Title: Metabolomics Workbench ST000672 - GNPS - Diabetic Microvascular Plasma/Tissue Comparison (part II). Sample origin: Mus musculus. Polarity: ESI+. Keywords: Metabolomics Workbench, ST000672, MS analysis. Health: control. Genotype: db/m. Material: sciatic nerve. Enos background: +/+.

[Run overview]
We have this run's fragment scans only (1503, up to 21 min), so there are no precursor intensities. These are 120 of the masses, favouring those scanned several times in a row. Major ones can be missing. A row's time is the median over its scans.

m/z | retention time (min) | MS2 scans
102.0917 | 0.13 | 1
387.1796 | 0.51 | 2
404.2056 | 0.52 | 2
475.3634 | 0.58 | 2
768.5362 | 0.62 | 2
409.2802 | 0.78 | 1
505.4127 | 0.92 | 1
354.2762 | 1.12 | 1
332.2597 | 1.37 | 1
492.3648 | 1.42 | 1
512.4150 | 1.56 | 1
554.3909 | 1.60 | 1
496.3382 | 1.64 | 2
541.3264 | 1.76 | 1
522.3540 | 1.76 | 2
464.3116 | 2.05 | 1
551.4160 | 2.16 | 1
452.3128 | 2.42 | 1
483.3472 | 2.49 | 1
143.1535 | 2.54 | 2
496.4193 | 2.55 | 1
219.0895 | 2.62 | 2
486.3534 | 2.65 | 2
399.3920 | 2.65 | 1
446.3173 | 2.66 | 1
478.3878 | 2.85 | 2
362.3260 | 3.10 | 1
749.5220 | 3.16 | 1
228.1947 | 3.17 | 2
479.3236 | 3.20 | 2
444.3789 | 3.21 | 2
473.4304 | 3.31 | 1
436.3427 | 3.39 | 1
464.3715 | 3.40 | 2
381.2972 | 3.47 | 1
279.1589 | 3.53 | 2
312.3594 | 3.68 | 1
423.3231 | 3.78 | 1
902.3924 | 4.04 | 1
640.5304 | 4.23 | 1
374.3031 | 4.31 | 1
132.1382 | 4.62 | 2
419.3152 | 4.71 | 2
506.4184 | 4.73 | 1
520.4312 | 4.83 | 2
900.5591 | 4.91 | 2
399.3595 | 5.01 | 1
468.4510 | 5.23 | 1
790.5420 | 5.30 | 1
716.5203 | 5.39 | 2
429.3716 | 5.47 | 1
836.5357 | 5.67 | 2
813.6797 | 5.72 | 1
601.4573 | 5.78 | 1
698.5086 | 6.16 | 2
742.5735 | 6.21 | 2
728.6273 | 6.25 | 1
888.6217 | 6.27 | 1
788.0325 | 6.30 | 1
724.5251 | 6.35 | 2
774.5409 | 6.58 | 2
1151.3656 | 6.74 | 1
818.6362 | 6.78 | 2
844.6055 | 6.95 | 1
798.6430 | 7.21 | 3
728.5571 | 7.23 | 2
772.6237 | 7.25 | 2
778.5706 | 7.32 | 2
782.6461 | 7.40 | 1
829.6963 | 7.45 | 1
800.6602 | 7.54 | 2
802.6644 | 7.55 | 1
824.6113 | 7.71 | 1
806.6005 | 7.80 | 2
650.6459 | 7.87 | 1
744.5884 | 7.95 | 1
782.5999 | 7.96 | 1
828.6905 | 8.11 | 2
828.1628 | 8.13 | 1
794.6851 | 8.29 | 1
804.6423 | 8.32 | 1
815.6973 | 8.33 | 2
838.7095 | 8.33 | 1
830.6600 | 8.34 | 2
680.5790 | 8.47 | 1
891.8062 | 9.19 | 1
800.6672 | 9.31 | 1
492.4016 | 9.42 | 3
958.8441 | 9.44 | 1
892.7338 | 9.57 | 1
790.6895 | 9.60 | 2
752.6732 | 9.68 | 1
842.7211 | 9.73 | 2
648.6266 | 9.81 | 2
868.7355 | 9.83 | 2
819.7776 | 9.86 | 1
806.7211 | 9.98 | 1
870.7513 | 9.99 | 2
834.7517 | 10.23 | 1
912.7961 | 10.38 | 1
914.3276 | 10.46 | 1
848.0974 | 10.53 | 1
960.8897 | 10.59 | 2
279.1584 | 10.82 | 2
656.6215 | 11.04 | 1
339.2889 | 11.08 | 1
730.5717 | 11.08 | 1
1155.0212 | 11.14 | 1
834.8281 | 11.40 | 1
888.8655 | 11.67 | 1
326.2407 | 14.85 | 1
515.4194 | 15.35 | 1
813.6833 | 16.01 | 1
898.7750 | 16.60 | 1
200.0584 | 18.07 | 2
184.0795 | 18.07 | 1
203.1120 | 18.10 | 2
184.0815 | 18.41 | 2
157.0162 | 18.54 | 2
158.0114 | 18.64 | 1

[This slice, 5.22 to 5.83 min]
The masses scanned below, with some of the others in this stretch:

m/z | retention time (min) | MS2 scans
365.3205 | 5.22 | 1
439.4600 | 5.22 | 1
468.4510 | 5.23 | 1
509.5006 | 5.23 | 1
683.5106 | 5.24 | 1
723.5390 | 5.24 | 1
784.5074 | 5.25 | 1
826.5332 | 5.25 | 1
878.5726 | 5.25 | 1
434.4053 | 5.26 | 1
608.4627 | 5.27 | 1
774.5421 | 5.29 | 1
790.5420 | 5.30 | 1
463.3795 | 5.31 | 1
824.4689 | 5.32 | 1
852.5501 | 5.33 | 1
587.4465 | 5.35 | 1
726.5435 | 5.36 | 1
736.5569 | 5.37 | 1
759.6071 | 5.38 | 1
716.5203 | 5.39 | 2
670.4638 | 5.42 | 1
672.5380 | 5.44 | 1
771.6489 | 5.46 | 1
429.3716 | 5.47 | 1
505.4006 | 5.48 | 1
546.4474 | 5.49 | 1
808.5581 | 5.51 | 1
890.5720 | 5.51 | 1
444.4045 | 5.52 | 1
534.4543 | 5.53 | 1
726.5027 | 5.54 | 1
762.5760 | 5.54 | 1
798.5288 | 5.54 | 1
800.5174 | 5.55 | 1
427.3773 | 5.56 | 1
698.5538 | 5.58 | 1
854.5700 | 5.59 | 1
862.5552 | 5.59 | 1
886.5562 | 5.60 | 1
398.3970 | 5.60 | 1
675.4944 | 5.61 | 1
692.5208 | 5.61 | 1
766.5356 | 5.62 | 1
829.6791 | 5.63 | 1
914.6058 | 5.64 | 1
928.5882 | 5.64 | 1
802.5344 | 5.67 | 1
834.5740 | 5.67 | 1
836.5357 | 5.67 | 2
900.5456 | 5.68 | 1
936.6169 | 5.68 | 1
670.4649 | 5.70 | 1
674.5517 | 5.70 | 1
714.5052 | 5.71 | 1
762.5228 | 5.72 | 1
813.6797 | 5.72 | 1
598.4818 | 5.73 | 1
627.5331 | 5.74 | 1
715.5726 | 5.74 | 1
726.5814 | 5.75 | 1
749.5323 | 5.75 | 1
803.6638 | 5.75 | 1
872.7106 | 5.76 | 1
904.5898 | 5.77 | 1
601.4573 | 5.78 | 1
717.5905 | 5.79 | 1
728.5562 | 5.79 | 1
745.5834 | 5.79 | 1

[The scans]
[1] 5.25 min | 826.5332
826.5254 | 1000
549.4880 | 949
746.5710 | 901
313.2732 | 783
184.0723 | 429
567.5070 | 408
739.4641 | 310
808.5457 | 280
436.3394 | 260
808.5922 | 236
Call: Tentatively the lipid PC 40:10 (C48H76NO8P, [M+H]+). This spectrum alone may not be enough to confirm it.
Peaks:
  184.0723: C5H15NO4P+
  313.2732: C19H37O3+
  549.4880: C35H65O4+
  746.5710: C48H76NO5+ (loss of HPO3)

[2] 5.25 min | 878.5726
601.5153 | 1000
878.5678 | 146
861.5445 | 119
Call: C45H85NO13P+; most likely C45H81O13P as [M+NH4]+. No structure assigned. Class: Glycerophospholipids.
Peaks:
  601.5153: C39H69O4+
  861.5445: C45H82O13P+ (loss of NH3)
  878.5678: C45H85NO13P+ (precursor)

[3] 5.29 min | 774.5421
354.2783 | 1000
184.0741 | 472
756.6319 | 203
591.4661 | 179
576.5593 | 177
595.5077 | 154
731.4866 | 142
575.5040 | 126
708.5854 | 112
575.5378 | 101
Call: Ion formula probably C45H77NO7P+.
Chance of each structure for C45H76NO7P [M+H]+:
  CCC=CCC=CCC=CCC=CCC=CCC=CCCC(=O)NCCOP(=O)(O)OCC(O)COC=CCCCCCCC=CCCCCCCCC, p=0.05
  CCC=CCC=CCC=CCC=CCC=CCC=CCCC(=O)NCCOP(=O)(O)OCC(O)COC=CCCCCCCCCCCC=CCCCC, p=0.05
  CCC=CCC=CCC=CCC=CCC=CCC=CCCC(=O)NCCOP(=O)(O)OCC(O)COC=CCCCCCCCCC=CCCCCCC, p=0.04
  CCC=CCC=CCC=CCC=CCC=CCC=CCCC(=O)NCCOP(=O)(O)OCC(O)COCCCCCCCCC=CCC=CCCCCC, p=0.03
  none of these, p=0.83
Peaks:
  184.0741: C5H15NO4P+
  575.5040: C37H67O4+
  575.5378: C38H71O3+
  731.4866: C42H70NO7P+•

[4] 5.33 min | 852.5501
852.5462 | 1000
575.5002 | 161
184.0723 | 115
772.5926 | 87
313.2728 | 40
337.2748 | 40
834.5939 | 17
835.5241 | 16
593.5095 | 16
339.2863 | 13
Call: phosphatidylcholine; PC 42:11; C50H78NO8P; [M+H]+. Only the total of carbons and double bonds is known.
Peaks:
  184.0723: C5H15NO4P+
  313.2728: C19H37O3+
  337.2748: C21H37O3+
  575.5002: C37H67O4+
  835.5241: C50H76O8P+ (loss of NH3)
  852.5462: C50H79NO8P+ (precursor)

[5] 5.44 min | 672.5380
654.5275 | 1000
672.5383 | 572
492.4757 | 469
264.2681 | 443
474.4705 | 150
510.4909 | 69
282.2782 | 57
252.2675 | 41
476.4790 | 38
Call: Level 3: HexCer 18:1;O2/14:0 | C38H73NO8 | [M+H]+. Double-bond positions are not determined.
Peaks:
  252.2675: C17H34N+
  264.2681: C18H34N+
  282.2782: C18H36NO+
  492.4757: C32H62NO2+
  510.4909: C32H64NO3+
  654.5275: C38H72NO7+ (loss of H2O)
  672.5383: C38H74NO8+ (precursor)

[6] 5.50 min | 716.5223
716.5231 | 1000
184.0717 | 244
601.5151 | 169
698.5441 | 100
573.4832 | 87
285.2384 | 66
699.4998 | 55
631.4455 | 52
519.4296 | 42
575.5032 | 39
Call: Ion formula probably C39H75NO8P+.
Peaks:
  575.5032: C37H67O4+
  631.4455: C38H64O5P+
  699.4998: C39H72O8P+ (loss of NH3)
  716.5231: C39H75NO8P+ (precursor)

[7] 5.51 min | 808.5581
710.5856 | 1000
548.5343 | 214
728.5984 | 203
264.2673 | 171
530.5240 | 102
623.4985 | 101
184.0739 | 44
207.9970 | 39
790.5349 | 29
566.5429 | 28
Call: Ion formula C42H82NO11S+; adduct and structure open.

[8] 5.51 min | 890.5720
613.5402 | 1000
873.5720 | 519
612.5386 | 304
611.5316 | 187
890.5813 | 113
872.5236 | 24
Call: Ion formula probably C46H85NO13P+. A better scan would help confirm this.
Peaks:
  613.5402: C37H73O6+
  873.5720: C46H84NO12P+•
  890.5813: C46H85NO13P+ (precursor)

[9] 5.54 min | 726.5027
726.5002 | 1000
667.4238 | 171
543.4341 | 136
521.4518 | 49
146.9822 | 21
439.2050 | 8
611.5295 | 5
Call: Ion formula C38H74NNaO8P+; adduct and structure open. Class: Glycerophospholipids.
Peaks:
  146.9822: C2H5NaO4P+
  521.4518: C31H62NaO4+
  726.5002: C38H74NNaO8P+ (precursor)

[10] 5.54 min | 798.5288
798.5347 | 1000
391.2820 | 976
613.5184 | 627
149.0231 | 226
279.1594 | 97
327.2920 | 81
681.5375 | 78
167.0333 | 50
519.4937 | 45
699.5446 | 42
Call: phosphatidylserine; PS 37:4; C43H76NO10P; [M+H]+. Only the total of carbons and double bonds is known.
Peaks:
  149.0231: C8H5O3+
  167.0333: C8H7O4+
  279.1594: C16H23O4+
  391.2820: C24H39O4+
  519.4937: C38H63+
  613.5184: C40H69O4+
  798.5347: C43H77NO10P+ (precursor)

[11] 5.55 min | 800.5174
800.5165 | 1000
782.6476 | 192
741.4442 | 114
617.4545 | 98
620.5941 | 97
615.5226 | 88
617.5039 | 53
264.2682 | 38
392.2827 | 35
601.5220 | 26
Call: Ion formula probably C44H76NNaO8P+. A better scan would help confirm this.
Peaks:
  264.2682: C18H34N+
  741.4442: C41H67NaO8P+ (loss of C3H9N)
  800.5165: C44H76NNaO8P+ (precursor)

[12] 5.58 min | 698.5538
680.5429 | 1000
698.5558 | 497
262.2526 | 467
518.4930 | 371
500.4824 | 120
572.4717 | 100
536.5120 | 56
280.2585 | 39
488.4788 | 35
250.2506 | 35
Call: C40H76NO8+; most likely C40H75NO8 as [M+H]+. No structure assigned.
Peaks:
  262.2526: C18H32N+
  500.4824: C34H62NO+
  518.4930: C34H64NO2+
  680.5429: C40H74NO7+ (loss of H2O)
  698.5558: C40H76NO8+ (precursor)

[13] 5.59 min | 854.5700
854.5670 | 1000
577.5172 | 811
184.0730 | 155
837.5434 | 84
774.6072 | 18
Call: PI 34:1, C43H81O13P, [M+NH4]+; phosphatidylinositol by its class-specific fragments. Only the total of carbons and double bonds is known.
Peaks:
  577.5172: C37H69O4+
  837.5434: C43H82O13P+ (loss of NH3)
  854.5670: C43H85NO13P+ (precursor)

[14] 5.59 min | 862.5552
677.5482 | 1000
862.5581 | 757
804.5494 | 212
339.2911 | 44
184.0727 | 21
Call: Lipid: PS 42:7 (C48H80NO10P, [M+H]+). Sum composition; the individual chains are not resolved.
Peaks:
  339.2911: C21H39O3+
  804.5494: C46H79NO8P+ (loss of C2H2O2)
  862.5581: C48H81NO10P+ (precursor)

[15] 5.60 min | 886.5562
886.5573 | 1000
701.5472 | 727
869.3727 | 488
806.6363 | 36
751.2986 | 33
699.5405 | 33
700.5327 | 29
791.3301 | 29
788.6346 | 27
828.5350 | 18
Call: Lipid: PS 44:9 (C50H80NO10P, [M+H]+). Only the total of carbons and double bonds is known.

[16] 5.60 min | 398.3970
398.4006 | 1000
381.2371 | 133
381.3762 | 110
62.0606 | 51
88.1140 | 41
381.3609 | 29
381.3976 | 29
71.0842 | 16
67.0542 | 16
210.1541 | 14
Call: Ion formula probably C25H52NO2+.

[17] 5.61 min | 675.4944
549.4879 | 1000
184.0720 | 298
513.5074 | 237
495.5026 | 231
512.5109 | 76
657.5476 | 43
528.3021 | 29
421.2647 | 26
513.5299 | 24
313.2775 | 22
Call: C37H72O8P+; most likely C37H71O8P as [M+H]+. No structure assigned.
Chance of each structure for C37H71O8P [M+H]+:
  CCCCCCC=CCCCCCCCC(=O)OC(COC(=O)CCCCCCCCCCCCCCC)COP(=O)(O)OCC, p=0.29
  CCCCCCCCC=CCCCCCCCCCC(=O)OC(COC(=O)CCCCCCCCCCC)COP(=O)(O)OCC, p=0.16
  CCCCCCCCCC=CCCCCCCCC(=O)OC(COC(=O)CCCCCCCCCCCC)COP(=O)(O)OCC, p=0.06
  CCCCCCCCC=CCCCCCCCC(=O)OC(COC(=O)CCCCCCCCCCCCC)COP(=O)(O)OCC, p=0.06
  CCCCCCCC=CCCCCCCCC(=O)OC(COC(=O)CCCCCCCCCCCCCC)COP(=O)(O)OCC, p=0.05
  none of these, p=0.38
Peaks:
  549.4879: C35H65O4+

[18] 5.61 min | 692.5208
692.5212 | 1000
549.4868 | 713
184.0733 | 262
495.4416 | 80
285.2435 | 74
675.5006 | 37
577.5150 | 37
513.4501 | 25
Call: Appears at about the same time as scan 17, and together they fit one molecule, C37H71O8P, as [M+H]+ there and [M+NH4]+ here. That would make the ion C37H75NO8P+.
Chance of each structure for C37H71O8P [M+NH4]+:
  CCCCCCCCC=CCCCCCCCC(=O)OC(COC(=O)CCCCCCCCCCCCC)COP(=O)(O)OCC, p=0.24
  none of these, p=0.76
Peaks:
  184.0733: C5H15NO4P+
  285.2435: C17H33O3+
  495.4416: C31H59O4+
  549.4868: C35H65O4+
  692.5212: C37H75NO8P+ (precursor)

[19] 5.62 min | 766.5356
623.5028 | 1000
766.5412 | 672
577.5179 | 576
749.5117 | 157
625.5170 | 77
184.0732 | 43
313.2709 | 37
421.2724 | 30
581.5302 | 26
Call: Ion formula probably C43H77NO8P+.
Peaks:
  184.0732: C5H15NO4P+
  577.5179: C37H69O4+
  749.5117: C43H74O8P+ (loss of NH3)
  766.5412: C43H77NO8P+ (precursor)

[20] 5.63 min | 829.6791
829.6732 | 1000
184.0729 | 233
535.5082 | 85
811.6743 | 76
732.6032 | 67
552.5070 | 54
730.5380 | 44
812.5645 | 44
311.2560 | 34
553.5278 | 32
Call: Ion formula probably C47H94N2O7P+.
Peaks:
  184.0729: C5H15NO4P+
  311.2560: C19H35O3+
  553.5278: C34H69N2O3+
  732.6032: C45H83NO4P+
  829.6732: C47H94N2O7P+ (precursor)

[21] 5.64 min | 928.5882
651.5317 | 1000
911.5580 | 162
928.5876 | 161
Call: Tentatively the lipid PI 40:6 (C49H83O13P, [M+NH4]+).
Peaks:
  911.5580: C49H84O13P+ (loss of NH3)
  928.5876: C49H87NO13P+ (precursor)

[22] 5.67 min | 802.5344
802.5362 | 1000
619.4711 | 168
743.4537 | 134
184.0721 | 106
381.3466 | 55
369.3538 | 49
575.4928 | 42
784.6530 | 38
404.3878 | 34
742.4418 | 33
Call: Tentatively the lipid PC 36:5 (C44H78NO8P, [M+Na]+).
Peaks:
  369.3538: C27H45+
  802.5362: C44H78NNaO8P+ (precursor)

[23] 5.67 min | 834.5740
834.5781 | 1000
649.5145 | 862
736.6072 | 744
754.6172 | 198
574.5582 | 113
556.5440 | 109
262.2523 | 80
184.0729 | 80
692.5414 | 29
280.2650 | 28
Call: Probably SHexCer 38:2;O2, C44H83NO11S, as [M+H]+.
Peaks:
  262.2523: C18H32N+
  556.5440: C38H70NO+
  574.5582: C38H72NO2+
  649.5145: C43H69O4+
  736.6072: C44H82NO7+ (loss of H2O4S)
  754.6172: C44H84NO8+ (loss of SO3)
  834.5781: C44H84NO11S+ (precursor)

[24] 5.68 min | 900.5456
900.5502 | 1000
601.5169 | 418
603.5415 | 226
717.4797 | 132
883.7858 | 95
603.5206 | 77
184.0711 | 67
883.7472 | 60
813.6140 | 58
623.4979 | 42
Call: Probably PC 44:12, C52H80NO8P, as [M+Na]+. This ion alone may not settle the call.

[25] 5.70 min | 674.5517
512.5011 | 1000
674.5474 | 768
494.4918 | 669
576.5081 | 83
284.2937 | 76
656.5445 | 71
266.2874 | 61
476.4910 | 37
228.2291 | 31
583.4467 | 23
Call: Precursor loses C6H10O5 to 512.5011, C6H12O6 to 494.4918.

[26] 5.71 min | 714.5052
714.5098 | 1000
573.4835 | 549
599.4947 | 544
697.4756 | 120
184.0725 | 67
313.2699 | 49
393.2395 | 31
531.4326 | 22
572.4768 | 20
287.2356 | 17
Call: Ion formula probably C39H73NO8P+. A better scan would help confirm this.
Peaks:
  184.0725: C5H15NO4P+
  393.2395: C19H38O6P+
  599.4947: C38H65NO4+•
  697.4756: C39H70O8P+ (loss of NH3)
  714.5098: C39H73NO8P+ (precursor)

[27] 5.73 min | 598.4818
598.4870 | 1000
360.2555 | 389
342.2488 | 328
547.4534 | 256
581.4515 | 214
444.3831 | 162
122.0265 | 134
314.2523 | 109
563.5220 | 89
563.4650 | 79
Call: Ion formula probably C38H64NO4+.

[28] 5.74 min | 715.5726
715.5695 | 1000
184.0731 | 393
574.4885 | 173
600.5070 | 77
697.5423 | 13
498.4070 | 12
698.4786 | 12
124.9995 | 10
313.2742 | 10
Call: SM 35:2;O2, C40H79N2O6P, [M+H]+; sphingomyelin by its class-specific fragments. Only the total of carbons and double bonds is known.
Peaks:
  184.0731: C5H15NO4P+
  715.5695: C40H80N2O6P+ (precursor)

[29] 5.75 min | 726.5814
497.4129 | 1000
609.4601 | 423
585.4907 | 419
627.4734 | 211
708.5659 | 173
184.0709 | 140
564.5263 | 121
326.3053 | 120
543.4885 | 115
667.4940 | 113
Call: Ranked ion formulas (unconfirmed): C42H81NO6P+ 0.09.

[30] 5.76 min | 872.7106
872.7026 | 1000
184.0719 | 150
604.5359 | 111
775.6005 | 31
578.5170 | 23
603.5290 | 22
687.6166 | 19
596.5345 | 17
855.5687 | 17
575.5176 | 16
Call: Lipid: PC 42:1 (C50H98NO8P, [M+H]+). Sum composition; the individual chains are not resolved.
Peaks:
  575.5176: C34H72O4P+
  578.5170: C36H68NO4+
  872.7026: C50H99NO8P+ (precursor)

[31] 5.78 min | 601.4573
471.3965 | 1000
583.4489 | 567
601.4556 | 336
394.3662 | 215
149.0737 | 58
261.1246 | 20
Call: C33H65N2O5S+; most likely C33H64N2O5S as [M+H]+. No structure assigned. Class: Fatty Acyls.
Chance of each structure for C33H64N2O5S [M+H]+:
  CCCCCCCCCCCCCCCCCCCCCC(=O)SCCNC(=O)CCNC(=O)C(O)C(C)(C)CO (in silico), p=0.19
  none of these, p=0.81
Peaks:
  149.0737: C5H13N2OS+
  394.3662: C25H48NO2+
  583.4489: C33H63N2O4S+ (loss of H2O)
  601.4556: C33H65N2O5S+ (precursor)

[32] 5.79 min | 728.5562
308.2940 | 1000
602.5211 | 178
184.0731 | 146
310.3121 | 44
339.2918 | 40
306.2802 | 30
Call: C41H79NO7P+; most likely C41H78NO7P as [M+H]+. No structure assigned. Class: Glycerophospholipids.
Chance of each structure for C41H78NO7P [M+H]+:
  CCCCCC=CCC=CCCCCCCCCOCC(O)COP(=O)(O)OCCNC(=O)CCCCCCCCCC=CCCCCCC, p=0.10
  none of these, p=0.90
Peaks:
  184.0731: C5H15NO4P+
  308.2940: C20H38NO+
  310.3121: C20H40NO+

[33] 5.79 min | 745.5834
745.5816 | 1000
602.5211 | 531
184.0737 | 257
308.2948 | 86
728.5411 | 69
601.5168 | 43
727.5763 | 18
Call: Appears at about the same time as scan 32, and the two masses fit one molecule, C41H78NO7P, as [M+H]+ there and [M+NH4]+ here. That would make the ion C41H82N2O7P+.

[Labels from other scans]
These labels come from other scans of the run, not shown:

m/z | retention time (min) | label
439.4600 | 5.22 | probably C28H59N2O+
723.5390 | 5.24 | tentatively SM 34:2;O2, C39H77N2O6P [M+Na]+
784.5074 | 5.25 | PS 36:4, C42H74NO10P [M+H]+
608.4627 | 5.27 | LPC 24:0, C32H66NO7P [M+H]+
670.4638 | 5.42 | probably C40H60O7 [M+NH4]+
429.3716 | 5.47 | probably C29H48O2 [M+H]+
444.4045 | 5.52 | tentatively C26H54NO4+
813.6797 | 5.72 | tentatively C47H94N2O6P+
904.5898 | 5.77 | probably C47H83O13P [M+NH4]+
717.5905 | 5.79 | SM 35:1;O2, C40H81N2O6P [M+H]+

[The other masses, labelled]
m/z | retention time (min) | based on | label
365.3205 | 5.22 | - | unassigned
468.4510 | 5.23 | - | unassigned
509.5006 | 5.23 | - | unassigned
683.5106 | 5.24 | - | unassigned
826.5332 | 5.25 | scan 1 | tentatively PC 40:10, C48H76NO8P [M+H]+
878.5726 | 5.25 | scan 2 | probably C45H81O13P [M+NH4]+
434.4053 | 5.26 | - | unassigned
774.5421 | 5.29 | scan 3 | tentatively C45H77NO7P+
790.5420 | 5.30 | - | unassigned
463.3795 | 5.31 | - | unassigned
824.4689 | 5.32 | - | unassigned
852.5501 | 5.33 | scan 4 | PC 42:11, C50H78NO8P [M+H]+
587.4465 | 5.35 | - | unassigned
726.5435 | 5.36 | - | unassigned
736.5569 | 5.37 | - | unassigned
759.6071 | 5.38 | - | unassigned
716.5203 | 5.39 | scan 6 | tentatively C39H75NO8P+
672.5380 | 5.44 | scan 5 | HexCer 18:1;O2/14:0, C38H73NO8 [M+H]+
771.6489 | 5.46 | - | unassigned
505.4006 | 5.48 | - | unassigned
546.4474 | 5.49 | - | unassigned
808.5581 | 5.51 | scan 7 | probably C42H82NO11S+
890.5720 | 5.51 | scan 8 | tentatively C46H85NO13P+
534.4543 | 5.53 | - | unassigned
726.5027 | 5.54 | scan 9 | C38H74NNaO8P+
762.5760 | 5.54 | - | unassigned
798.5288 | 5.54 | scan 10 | PS 37:4, C43H76NO10P [M+H]+
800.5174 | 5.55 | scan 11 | tentatively C44H76NNaO8P+
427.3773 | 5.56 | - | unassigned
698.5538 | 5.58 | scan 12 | probably C40H75NO8 [M+H]+
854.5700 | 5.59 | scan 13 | PI 34:1, C43H81O13P [M+NH4]+
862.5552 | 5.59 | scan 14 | PS 42:7, C48H80NO10P [M+H]+
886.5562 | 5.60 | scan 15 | PS 44:9, C50H80NO10P [M+H]+
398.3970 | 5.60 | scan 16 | tentatively C25H52NO2+
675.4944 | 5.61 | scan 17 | probably C37H71O8P [M+H]+
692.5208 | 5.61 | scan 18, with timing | probably [M+NH4]+ of the molecule that gives 675.4944 (C37H71O8P)
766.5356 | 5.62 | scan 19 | tentatively C43H77NO8P+
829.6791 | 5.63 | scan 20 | tentatively C47H94N2O7P+
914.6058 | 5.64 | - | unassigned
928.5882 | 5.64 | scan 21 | tentatively PI 40:6, C49H83O13P [M+NH4]+
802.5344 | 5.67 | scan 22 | tentatively PC 36:5, C44H78NO8P [M+Na]+
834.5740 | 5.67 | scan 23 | likely SHexCer 38:2;O2, C44H83NO11S [M+H]+
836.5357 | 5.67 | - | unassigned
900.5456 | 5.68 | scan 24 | likely PC 44:12, C52H80NO8P [M+Na]+
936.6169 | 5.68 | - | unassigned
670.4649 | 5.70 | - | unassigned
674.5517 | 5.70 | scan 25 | unassigned
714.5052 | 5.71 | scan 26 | tentatively C39H73NO8P+
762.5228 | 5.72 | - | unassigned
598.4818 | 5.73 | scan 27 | tentatively C38H64NO4+
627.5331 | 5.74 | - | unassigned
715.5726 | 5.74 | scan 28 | SM 35:2;O2, C40H79N2O6P [M+H]+
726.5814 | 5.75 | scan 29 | unassigned
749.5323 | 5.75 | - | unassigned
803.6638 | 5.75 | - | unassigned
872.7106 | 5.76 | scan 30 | PC 42:1, C50H98NO8P [M+H]+
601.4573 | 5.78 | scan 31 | probably C33H64N2O5S [M+H]+
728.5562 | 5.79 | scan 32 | probably C41H78NO7P [M+H]+
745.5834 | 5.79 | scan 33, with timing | probably [M+NH4]+ of the molecule that gives 728.5562 (C41H78NO7P)

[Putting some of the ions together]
- At 5.61 min, 2 masses probably come from one molecule, C37H71O8P: 675.4944 [M+H]+ and 692.5208 [M+NH4]+.
- At 5.79 min, 2 masses probably come from one molecule, C41H78NO7P: 728.5562 [M+H]+ and 745.5834 [M+NH4]+.